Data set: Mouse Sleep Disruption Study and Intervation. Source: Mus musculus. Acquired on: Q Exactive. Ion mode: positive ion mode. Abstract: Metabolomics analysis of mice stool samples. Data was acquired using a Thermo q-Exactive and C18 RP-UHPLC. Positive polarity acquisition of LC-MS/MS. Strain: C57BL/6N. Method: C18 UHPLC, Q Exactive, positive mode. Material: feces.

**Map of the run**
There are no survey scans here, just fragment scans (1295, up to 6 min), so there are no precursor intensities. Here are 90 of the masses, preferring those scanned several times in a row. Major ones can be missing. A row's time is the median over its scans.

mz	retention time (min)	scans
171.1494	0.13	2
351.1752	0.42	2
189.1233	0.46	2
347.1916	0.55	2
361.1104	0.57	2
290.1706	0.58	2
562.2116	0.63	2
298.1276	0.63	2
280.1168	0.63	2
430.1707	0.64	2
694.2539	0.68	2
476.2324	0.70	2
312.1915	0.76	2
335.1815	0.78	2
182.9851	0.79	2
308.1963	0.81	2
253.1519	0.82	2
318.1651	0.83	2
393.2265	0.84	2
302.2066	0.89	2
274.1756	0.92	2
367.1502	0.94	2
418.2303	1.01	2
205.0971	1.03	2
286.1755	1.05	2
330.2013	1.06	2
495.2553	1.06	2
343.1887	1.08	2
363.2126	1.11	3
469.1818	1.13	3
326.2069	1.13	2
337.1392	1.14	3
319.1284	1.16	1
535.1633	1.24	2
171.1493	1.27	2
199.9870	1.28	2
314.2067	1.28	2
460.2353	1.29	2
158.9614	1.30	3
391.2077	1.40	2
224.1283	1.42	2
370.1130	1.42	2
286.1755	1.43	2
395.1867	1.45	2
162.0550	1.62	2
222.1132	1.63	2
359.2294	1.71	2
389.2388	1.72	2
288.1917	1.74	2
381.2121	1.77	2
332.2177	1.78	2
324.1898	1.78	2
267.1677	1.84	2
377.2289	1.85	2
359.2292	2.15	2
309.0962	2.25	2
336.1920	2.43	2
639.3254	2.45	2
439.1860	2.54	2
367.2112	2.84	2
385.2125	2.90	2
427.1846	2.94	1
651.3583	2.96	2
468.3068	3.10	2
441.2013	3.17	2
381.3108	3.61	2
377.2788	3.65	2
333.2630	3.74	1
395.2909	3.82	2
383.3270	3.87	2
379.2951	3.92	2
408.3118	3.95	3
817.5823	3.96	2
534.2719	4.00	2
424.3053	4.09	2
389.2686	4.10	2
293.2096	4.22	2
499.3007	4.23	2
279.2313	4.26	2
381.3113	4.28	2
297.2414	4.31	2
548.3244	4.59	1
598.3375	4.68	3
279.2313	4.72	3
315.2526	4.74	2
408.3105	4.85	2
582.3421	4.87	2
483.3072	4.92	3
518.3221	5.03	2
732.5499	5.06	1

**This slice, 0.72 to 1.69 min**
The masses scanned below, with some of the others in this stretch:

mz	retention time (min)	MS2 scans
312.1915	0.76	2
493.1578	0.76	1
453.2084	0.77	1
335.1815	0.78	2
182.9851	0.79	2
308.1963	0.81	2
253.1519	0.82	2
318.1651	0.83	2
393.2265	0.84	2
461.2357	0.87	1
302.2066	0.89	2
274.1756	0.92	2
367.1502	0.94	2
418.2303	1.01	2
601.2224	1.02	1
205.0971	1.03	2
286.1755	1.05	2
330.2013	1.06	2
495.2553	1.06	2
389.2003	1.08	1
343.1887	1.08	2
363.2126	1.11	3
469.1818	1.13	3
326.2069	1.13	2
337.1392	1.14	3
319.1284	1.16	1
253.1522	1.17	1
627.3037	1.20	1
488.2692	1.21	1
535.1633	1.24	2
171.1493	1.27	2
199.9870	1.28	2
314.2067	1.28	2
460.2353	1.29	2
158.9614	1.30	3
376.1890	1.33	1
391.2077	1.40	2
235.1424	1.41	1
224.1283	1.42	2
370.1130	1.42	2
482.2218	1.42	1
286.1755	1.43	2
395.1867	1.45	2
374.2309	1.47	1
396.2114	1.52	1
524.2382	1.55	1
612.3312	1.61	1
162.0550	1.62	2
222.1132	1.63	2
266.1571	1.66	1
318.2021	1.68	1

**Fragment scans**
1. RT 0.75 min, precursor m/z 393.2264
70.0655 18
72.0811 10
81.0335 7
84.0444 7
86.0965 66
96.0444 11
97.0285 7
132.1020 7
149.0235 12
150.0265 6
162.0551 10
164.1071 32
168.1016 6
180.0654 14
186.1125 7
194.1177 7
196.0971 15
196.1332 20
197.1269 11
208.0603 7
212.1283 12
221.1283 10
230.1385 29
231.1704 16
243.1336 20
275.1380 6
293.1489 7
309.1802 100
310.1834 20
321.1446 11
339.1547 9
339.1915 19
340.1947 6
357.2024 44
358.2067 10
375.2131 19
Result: Fragments with one fitting formula: 132.1020 C6H14NO2+, 97.0285 C5H5O2+, 86.0965 C5H12N+, 84.0444 C4H6NO+, 72.0811 C4H10N+, 70.0655 C4H8N+. Often a marker: 86.0965 (leucine or isoleucine immonium), 70.0655 (proline immonium); isomers are possible. Formula: undetermined. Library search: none.

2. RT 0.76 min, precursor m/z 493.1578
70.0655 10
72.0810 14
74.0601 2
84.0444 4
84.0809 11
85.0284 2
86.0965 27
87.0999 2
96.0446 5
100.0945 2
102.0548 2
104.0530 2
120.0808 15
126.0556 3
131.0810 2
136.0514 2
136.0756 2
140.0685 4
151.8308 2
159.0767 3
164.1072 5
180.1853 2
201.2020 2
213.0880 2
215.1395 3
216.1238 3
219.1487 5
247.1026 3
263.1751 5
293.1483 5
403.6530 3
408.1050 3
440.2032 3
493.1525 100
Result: Fragments with one fitting formula: 164.1072 C10H14NO+, 131.0810 C5H11N2O2+, 126.0556 C6H8NO2+, 102.0548 C4H8NO2+, 96.0446 C5H6NO+, 86.0965 C5H12N+, 85.0284 C4H5O2+, 84.0809 C5H10N+, 84.0444 C4H6NO+, 74.0601 C3H8NO+, 72.0810 C4H10N+, 70.0655 C4H8N+. Often a marker: 86.0965 (leucine or isoleucine immonium), 84.0809 (lysine or pipecolate immonium), 70.0655 (proline immonium); isomers are possible. Formula: undetermined. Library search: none.

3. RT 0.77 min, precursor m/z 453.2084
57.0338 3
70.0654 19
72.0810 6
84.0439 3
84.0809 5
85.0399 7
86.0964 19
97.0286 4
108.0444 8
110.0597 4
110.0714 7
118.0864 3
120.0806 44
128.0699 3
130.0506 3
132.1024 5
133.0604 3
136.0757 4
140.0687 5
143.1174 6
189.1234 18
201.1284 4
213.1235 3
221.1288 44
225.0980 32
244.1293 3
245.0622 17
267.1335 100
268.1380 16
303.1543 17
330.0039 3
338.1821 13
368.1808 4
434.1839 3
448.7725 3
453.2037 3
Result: Fragments with one fitting formula: 86.0964 C5H12N+, 85.0399 C3H5N2O+, 72.0810 C4H10N+, 70.0654 C4H8N+. Often a marker: 86.0964 (leucine or isoleucine immonium), 70.0654 (proline immonium); isomers are possible. Candidate ion formulas, none certain: C19H29N6O7+ 0.08. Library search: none.

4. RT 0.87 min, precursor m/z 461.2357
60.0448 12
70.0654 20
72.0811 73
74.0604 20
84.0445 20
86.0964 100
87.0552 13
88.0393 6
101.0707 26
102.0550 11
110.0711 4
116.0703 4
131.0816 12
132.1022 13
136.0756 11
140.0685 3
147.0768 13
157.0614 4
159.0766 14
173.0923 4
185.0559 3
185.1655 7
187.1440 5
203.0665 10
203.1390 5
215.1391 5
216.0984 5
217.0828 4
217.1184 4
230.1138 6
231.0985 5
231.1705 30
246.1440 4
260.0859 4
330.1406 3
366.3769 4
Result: Fragments with one fitting formula: 159.0766 C6H11N2O3+, 132.1022 C6H14NO2+, 131.0816 C5H11N2O2+, 102.0550 C4H8NO2+, 101.0707 C4H9N2O+, 88.0393 C3H6NO2+, 87.0552 C3H7N2O+, 86.0964 C5H12N+, 84.0445 C4H6NO+, 74.0604 C3H8NO+, 72.0811 C4H10N+, 70.0654 C4H8N+, 60.0448 C2H6NO+. Often a marker: 86.0964 (leucine or isoleucine immonium), 84.0445 (glutamate or glutamine fragment), 70.0654 (proline immonium); isomers are possible. Formula: undetermined. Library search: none.

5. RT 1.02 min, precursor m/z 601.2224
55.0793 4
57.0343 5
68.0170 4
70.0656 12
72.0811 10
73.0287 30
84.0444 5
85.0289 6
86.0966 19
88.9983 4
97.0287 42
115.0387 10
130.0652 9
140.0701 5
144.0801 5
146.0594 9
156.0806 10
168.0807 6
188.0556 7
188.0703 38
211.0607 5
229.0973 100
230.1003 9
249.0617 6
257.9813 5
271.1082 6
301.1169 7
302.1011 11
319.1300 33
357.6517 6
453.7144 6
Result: Fragments with one fitting formula: 156.0806 C11H10N+, 144.0801 C10H10N+, 130.0652 C9H8N+, 115.0387 C5H7O3+, 97.0287 C5H5O2+, 86.0966 C5H12N+, 85.0289 C4H5O2+, 73.0287 C3H5O2+, 72.0811 C4H10N+, 70.0656 C4H8N+, 57.0343 C3H5O+. Often a marker: 86.0966 (leucine or isoleucine immonium); isomers are possible. Candidate ion formulas, none certain: C26H37N2O14+ 0.08. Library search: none.

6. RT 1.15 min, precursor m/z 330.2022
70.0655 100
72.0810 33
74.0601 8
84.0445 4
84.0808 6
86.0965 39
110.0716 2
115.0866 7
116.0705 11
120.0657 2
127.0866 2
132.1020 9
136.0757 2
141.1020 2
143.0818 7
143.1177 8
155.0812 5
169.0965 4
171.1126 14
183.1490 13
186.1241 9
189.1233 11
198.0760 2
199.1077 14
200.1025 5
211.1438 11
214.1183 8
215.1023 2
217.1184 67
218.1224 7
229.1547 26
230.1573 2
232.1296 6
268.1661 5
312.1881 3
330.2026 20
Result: Ion C15H28N3O5+, likely [M+H]+ of C15H27N3O5; structure open.
Fragment ions:
- 70.0655 C4H8N+
- 72.0810 C4H10N+
- 74.0601 C3H8NO+
- 84.0445 C4H6NO+
- 84.0808 C5H10N+
- 86.0965 C5H12N+
- 115.0866 C5H11N2O+
- 116.0705 C5H10NO2+
- 132.1020 C6H14NO2+
- 143.0818 C6H11N2O2+
- 143.1177 C7H15N2O+
- 155.0812 C7H11N2O2+
- 169.0965 C8H13N2O2+
- 171.1126 C8H15N2O2+
- 183.1490 C10H19N2O+
- 186.1241 C8H16N3O2+
- 189.1233 C8H17N2O3+
- 199.1077 C9H15N2O3+
- 200.1025 C8H14N3O3+
- 211.1438 C11H19N2O2+
- 214.1183 C9H16N3O3+
- 217.1184 C9H17N2O4+
- 229.1547 C11H21N2O3+
- 232.1296 C9H18N3O4+ (loss of C6H10O)
- 268.1661 C13H22N3O3+ (loss of C2H6O2)
- 330.2026 precursor

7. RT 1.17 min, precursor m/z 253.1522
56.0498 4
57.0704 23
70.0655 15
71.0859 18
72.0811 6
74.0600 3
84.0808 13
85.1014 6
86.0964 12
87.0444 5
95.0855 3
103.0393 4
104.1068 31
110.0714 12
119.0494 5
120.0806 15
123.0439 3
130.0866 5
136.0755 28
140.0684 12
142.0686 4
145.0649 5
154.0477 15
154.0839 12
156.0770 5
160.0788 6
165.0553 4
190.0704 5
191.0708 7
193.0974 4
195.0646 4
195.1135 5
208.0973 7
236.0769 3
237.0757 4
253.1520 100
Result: Ion C11H22N2NaO3+, likely [M+Na]+ of C11H22N2O3; structure open.
Fragment ions:
- 56.0498 C3H6N+
- 57.0704 C4H9+
- 70.0655 C4H8N+
- 71.0859 C5H11+
- 72.0811 C4H10N+
- 74.0600 C3H8NO+
- 84.0808 C5H10N+
- 85.1014 C6H13+
- 86.0964 C5H12N+
- 87.0444 C4H7O2+
- 95.0855 C7H11+
- 103.0393 C4H7O3+
- 104.1068 C5H14NO+
- 119.0494 C8H7O+
- 123.0439 C7H7O2+
- 130.0866 C6H12NO2+
- 136.0755 C8H10NO+
- 140.0684 C5H11NNaO2+
- 154.0477 C5H9NNaO3+ (loss of C6H13N)
- 154.0839 C6H13NNaO2+ (loss of C5H9NO)
- 253.1520 precursor

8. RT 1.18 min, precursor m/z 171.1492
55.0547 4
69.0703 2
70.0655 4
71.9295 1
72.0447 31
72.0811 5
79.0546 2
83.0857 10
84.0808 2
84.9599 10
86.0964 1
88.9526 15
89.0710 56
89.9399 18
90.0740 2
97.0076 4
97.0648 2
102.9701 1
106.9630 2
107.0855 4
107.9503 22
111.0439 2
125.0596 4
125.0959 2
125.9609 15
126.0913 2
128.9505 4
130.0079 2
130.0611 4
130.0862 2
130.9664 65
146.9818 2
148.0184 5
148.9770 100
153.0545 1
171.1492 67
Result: Best ion formula, uncertain: C9H19N2O+. Some main peaks are unassigned, so the spectrum may be mixed.

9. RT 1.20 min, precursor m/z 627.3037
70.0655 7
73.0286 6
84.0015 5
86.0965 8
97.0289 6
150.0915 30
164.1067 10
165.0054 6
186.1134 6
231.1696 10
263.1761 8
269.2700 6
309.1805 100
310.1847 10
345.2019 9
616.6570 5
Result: Fragments with one fitting formula: 150.0915 C9H12NO+, 97.0289 C5H5O2+, 86.0965 C5H12N+, 73.0286 C3H5O2+, 70.0655 C4H8N+. Formula: undetermined. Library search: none.

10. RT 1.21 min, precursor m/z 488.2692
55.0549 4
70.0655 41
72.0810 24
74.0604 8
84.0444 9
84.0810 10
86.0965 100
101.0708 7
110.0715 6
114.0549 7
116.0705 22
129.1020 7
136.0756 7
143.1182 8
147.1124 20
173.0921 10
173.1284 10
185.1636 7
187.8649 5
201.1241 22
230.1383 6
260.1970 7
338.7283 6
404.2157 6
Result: Fragments with one fitting formula: 173.0921 C7H13N2O3+, 147.1124 C6H15N2O2+, 143.1182 C7H15N2O+, 116.0705 C5H10NO2+, 114.0549 C5H8NO2+, 101.0708 C4H9N2O+, 86.0965 C5H12N+, 84.0810 C5H10N+, 84.0444 C4H6NO+, 74.0604 C3H8NO+, 72.0810 C4H10N+, 70.0655 C4H8N+. Often a marker: 86.0965 (leucine or isoleucine immonium), 70.0655 (proline immonium); isomers are possible. Formula: undetermined. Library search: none.

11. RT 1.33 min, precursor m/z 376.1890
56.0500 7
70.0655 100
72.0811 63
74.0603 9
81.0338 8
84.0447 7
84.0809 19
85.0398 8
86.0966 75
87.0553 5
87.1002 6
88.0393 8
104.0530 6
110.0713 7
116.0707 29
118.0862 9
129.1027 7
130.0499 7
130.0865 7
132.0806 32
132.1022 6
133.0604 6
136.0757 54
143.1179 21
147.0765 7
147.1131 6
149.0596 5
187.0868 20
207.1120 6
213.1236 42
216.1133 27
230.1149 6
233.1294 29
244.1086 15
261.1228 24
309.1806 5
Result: Fragments with one fitting formula: 147.0765 C5H11N2O3+, 132.1022 C6H14NO2+, 132.0806 C9H10N+, 130.0865 C6H12NO2+, 130.0499 C5H8NO3+, 129.1027 C6H13N2O+, 118.0862 C5H12NO2+, 116.0707 C5H10NO2+, 88.0393 C3H6NO2+, 86.0966 C5H12N+, 85.0398 C3H5N2O+, 84.0809 C5H10N+, 84.0447 C4H6NO+, 81.0338 C5H5O+, 74.0603 C3H8NO+, 72.0811 C4H10N+, 70.0655 C4H8N+, 56.0500 C3H6N+. Often a marker: 86.0966 (leucine or isoleucine immonium), 84.0809 (lysine or pipecolate immonium), 70.0655 (proline immonium); isomers are possible. Candidate ion formulas, none certain: C16H30N3O5S+ 0.18. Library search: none.

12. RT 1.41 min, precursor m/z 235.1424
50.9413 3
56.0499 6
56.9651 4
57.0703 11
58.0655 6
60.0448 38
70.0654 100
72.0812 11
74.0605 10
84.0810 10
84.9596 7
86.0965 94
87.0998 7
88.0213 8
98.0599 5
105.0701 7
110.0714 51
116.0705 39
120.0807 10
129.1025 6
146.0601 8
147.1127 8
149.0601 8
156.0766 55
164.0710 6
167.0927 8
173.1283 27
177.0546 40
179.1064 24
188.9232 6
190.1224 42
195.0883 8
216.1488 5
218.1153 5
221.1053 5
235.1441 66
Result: Best ion formula, uncertain: C13H19N2O2+.
Fragment ions:
- 56.0499 C3H6N+
- 57.0703 C4H9+
- 58.0655 C3H8N+
- 60.0448 C2H6NO+
- 70.0654 C4H8N+
- 72.0812 C4H10N+
- 74.0605 C3H8NO+
- 84.0810 C5H10N+
- 86.0965 C5H12N+
- 98.0599 C5H8NO+
- 105.0701 C8H9+
- 116.0705 C5H10NO2+
- 129.1025 C6H13N2O+
- 146.0601 C9H8NO+ (loss of C4H11NO)
- 147.1127 C6H15N2O2+ (loss of C7H4)
- 149.0601 C9H9O2+ (loss of C4H10N2)
- 164.0710 C9H10NO2+ (loss of C4H9N)
- 179.1064 C11H15O2+ (loss of C2H4N2)
- 190.1224 C12H16NO+ (loss of CH3NO)
- 235.1441 precursor

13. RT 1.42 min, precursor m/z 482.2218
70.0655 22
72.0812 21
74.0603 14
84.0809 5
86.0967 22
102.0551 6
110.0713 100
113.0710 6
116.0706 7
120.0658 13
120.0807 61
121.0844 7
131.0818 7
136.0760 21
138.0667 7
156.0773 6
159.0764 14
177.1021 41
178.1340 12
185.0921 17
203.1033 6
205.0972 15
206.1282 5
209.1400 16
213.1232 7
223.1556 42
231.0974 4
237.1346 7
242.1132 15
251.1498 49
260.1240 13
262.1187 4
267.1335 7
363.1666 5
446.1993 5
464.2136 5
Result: Ion C19H33N5NaO8+, likely [M+Na]+ of C19H33N5O8; structure open. This ion alone may not settle the call.
Fragment ions:
- 70.0655 C4H8N+
- 72.0812 C4H10N+
- 74.0603 C3H8NO+
- 84.0809 C5H10N+
- 86.0967 C5H12N+
- 102.0551 C4H8NO2+
- 110.0713 C5H8N3+
- 113.0710 C5H9N2O+
- 116.0706 C5H10NO2+
- 131.0818 C5H11N2O2+
- 136.0760 C8H10NO+
- 138.0667 C6H8N3O+
- 156.0773 C6H10N3O2+
- 159.0764 C6H11N2O3+
- 177.1021 C10H13N2O+
- 178.1340 C10H16N3+
- 185.0921 C8H13N2O3+
- 205.0972 C11H13N2O2+
- 206.1282 C11H16N3O+
- 209.1400 C10H17N4O+
- 213.1232 C10H17N2O3+
- 223.1556 C11H19N4O+
- 231.0974 C9H15N2O5+
- 242.1132 C10H16N3O4+
- 260.1240 C10H18N3O5+
- 267.1335 C13H19N2O4+
- 363.1666 C17H23N4O5+
- 464.2136 C19H31N5NaO7+ (loss of H2O)

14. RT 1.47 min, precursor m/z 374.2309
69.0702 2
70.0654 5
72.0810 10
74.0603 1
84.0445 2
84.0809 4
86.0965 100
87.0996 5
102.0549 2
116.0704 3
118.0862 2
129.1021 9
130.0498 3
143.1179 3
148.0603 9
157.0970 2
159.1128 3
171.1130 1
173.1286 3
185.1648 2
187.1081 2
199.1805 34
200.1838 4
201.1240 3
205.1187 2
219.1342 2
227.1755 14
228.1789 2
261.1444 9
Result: [M+H]+ of C17H31N3O6; a weak lead is Ile-Ile-Glu, CCC(C)C(N)C(=O)NC(C(=O)NC(CCC(=O)O)C(=O)O)C(C)CC or something close to it.
Chance of each structure for C17H31N3O6 [M+H]+:
- Ile-Ile-Glu, CCC(C)C(N)C(=O)NC(C(=O)NC(CCC(=O)O)C(=O)O)C(C)CC, p=0.16
- Leu-Leu-Glu, CC(C)CC(N)C(=O)NC(CC(C)C)C(=O)NC(CCC(=O)O)C(=O)O, p=0.10
- Ile-Leu-Glu, CCC(C)C(N)C(=O)NC(CC(C)C)C(=O)NC(CCC(=O)O)C(=O)O, p=0.07
- Leu-Ile-Glu, CCC(C)C(NC(=O)C(N)CC(C)C)C(=O)NC(CCC(=O)O)C(=O)O, p=0.05
- not listed, p=0.62
Fragment ions:
- 70.0654 C4H8N+
- 72.0810 C4H10N+
- 84.0809 C5H10N+
- 86.0965 C5H12N+
- 129.1021 C6H13N2O+
- 148.0603 C5H10NO4+
- 199.1805 C11H23N2O+
- 227.1755 C12H23N2O2+
- 261.1444 C11H21N2O5+

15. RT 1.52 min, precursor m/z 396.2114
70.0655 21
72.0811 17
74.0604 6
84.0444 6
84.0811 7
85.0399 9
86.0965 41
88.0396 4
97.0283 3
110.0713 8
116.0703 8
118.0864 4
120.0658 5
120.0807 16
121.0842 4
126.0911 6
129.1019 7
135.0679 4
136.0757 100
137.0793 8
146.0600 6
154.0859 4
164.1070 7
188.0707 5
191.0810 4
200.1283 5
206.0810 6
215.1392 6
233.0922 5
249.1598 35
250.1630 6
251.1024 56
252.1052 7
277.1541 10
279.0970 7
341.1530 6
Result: Appears at about the same time as scan 14, and the two masses fit one molecule, C17H31N3O6, as [M+H]+ there and [M+Na]+ here. From this scan alone: [M+H]+ of C19H29N3O6; a weak lead is Leu-Tyr-Thr, CC(C)CC(N)C(=O)NC(Cc1ccc(O)cc1)C(=O)NC(C(=O)O)C(C)O or something close to it.
Fragment ions:
- 70.0655 C4H8N+
- 72.0811 C4H10N+
- 74.0604 C3H8NO+
- 84.0444 C4H6NO+
- 84.0811 C5H10N+
- 85.0399 C3H5N2O+
- 86.0965 C5H12N+
- 88.0396 C3H6NO2+
- 110.0713 C5H8N3+
- 116.0703 C5H10NO2+
- 118.0864 C5H12NO2+
- 126.0911 C7H12NO+
- 129.1019 C6H13N2O+
- 136.0757 C8H10NO+
- 146.0600 C9H8NO+
- 164.1070 C10H14NO+
- 188.0707 C11H10NO2+
- 191.0810 C10H11N2O2+
- 200.1283 C10H18NO3+
- 206.0810 C11H12NO3+
- 215.1392 C10H19N2O3+
- 233.0922 C12H13N2O3+
- 249.1598 C14H21N2O2+
- 251.1024 C12H15N2O4+
- 277.1541 C15H21N2O3+
- 279.0970 C13H15N2O5+

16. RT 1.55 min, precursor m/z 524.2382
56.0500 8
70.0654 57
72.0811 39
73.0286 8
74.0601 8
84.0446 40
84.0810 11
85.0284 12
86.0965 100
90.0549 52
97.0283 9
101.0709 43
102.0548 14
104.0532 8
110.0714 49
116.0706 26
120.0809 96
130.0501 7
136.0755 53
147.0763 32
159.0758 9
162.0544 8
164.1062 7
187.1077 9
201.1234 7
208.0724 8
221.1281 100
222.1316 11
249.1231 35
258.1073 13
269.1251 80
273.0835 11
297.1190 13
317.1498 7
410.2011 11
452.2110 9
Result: Fragments with one fitting formula: 159.0758 C6H11N2O3+, 147.0763 C5H11N2O3+, 130.0501 C5H8NO3+, 116.0706 C5H10NO2+, 102.0548 C4H8NO2+, 101.0709 C4H9N2O+, 90.0549 C3H8NO2+, 86.0965 C5H12N+, 85.0284 C4H5O2+, 84.0810 C5H10N+, 84.0446 C4H6NO+, 74.0601 C3H8NO+, 73.0286 C3H5O2+, 72.0811 C4H10N+, 70.0654 C4H8N+, 56.0500 C3H6N+. Often a marker: 86.0965 (leucine or isoleucine immonium), 84.0446 (glutamate or glutamine fragment), 70.0654 (proline immonium); isomers are possible. Formula: undetermined. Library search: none.

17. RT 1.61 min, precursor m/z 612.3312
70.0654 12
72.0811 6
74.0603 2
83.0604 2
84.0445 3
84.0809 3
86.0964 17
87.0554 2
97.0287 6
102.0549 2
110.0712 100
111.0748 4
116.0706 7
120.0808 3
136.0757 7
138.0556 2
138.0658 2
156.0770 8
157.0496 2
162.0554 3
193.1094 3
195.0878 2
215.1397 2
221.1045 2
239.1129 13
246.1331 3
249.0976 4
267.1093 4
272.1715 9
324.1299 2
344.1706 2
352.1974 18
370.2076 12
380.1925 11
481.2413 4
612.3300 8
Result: Fragments with one fitting formula: 116.0706 C5H10NO2+, 97.0287 C5H5O2+, 86.0964 C5H12N+, 72.0811 C4H10N+, 70.0654 C4H8N+. Often a marker: 86.0964 (leucine or isoleucine immonium); isomers are possible. Formula: undetermined. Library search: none.

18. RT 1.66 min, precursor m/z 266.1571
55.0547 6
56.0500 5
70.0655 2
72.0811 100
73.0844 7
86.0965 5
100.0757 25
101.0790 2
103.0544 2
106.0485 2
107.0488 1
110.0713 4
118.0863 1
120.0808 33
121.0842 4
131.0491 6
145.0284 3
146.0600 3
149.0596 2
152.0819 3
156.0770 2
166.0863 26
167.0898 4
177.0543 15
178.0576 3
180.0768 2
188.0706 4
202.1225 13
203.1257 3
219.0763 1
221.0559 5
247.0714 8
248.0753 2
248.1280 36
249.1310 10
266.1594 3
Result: [M+H]+ of C14H20N2O3; a weak lead is Valylphenylalanine, CC(C)C(N)C(=O)NC(Cc1ccccc1)C(=O)O or something close to it. What was isolated is the M+1 isotope of that ion.

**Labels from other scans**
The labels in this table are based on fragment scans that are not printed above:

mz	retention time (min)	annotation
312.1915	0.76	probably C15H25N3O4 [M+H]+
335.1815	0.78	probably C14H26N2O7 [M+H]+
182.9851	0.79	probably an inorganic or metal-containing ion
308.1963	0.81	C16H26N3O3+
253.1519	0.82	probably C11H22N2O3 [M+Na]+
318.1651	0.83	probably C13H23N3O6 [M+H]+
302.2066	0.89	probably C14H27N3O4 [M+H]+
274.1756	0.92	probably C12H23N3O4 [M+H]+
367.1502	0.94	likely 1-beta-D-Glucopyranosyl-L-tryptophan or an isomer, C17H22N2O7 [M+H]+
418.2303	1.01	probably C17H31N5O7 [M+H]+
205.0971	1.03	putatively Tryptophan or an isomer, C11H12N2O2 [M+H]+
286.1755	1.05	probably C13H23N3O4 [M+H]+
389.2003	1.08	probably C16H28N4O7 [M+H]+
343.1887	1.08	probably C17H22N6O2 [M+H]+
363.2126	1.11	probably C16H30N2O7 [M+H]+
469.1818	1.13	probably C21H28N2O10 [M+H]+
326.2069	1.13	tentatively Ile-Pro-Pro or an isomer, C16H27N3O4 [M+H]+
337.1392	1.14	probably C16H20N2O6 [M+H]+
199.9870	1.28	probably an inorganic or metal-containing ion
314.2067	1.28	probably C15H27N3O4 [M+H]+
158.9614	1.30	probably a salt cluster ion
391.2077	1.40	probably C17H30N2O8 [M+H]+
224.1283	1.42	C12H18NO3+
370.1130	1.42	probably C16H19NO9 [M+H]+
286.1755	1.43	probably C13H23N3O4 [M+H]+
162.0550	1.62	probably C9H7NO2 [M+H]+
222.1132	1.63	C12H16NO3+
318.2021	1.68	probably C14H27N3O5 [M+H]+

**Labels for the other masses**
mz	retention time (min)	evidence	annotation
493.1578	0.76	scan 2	no label
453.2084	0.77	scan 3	no label
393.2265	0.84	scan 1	no label
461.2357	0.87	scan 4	no label
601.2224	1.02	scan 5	no label
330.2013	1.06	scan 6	probably C15H27N3O5 [M+H]+
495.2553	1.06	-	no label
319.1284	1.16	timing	probably [M+H-H2O]+ of the molecule that gives 337.1392 (C16H20N2O6)
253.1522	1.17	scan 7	probably C11H22N2O3 [M+Na]+
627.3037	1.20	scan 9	no label
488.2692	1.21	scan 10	no label
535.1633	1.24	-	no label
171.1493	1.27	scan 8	tentatively C9H19N2O+ (the spectrum may be mixed)
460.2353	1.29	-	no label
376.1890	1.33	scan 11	no label
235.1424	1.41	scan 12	tentatively C13H19N2O2+
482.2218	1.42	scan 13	probably C19H33N5O8 [M+Na]+
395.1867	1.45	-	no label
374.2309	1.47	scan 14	tentatively Ile-Ile-Glu or an isomer, C17H31N3O6 [M+H]+
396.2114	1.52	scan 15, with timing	tentatively Leu-Tyr-Thr or an isomer, C19H29N3O6 [M+H]+, though it may just be [M+Na]+ of the molecule that gives 374.2309 (tentatively Ile-Ile-Glu or an isomer)
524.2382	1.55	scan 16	no label
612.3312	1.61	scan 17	no label
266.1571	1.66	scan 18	perhaps an isotope peak of C14H21N2O3+

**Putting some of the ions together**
- At 1.14 min, 2 masses probably come from one molecule, C16H20N2O6: 337.1392 [M+H]+ and 319.1284 [M+H-H2O]+.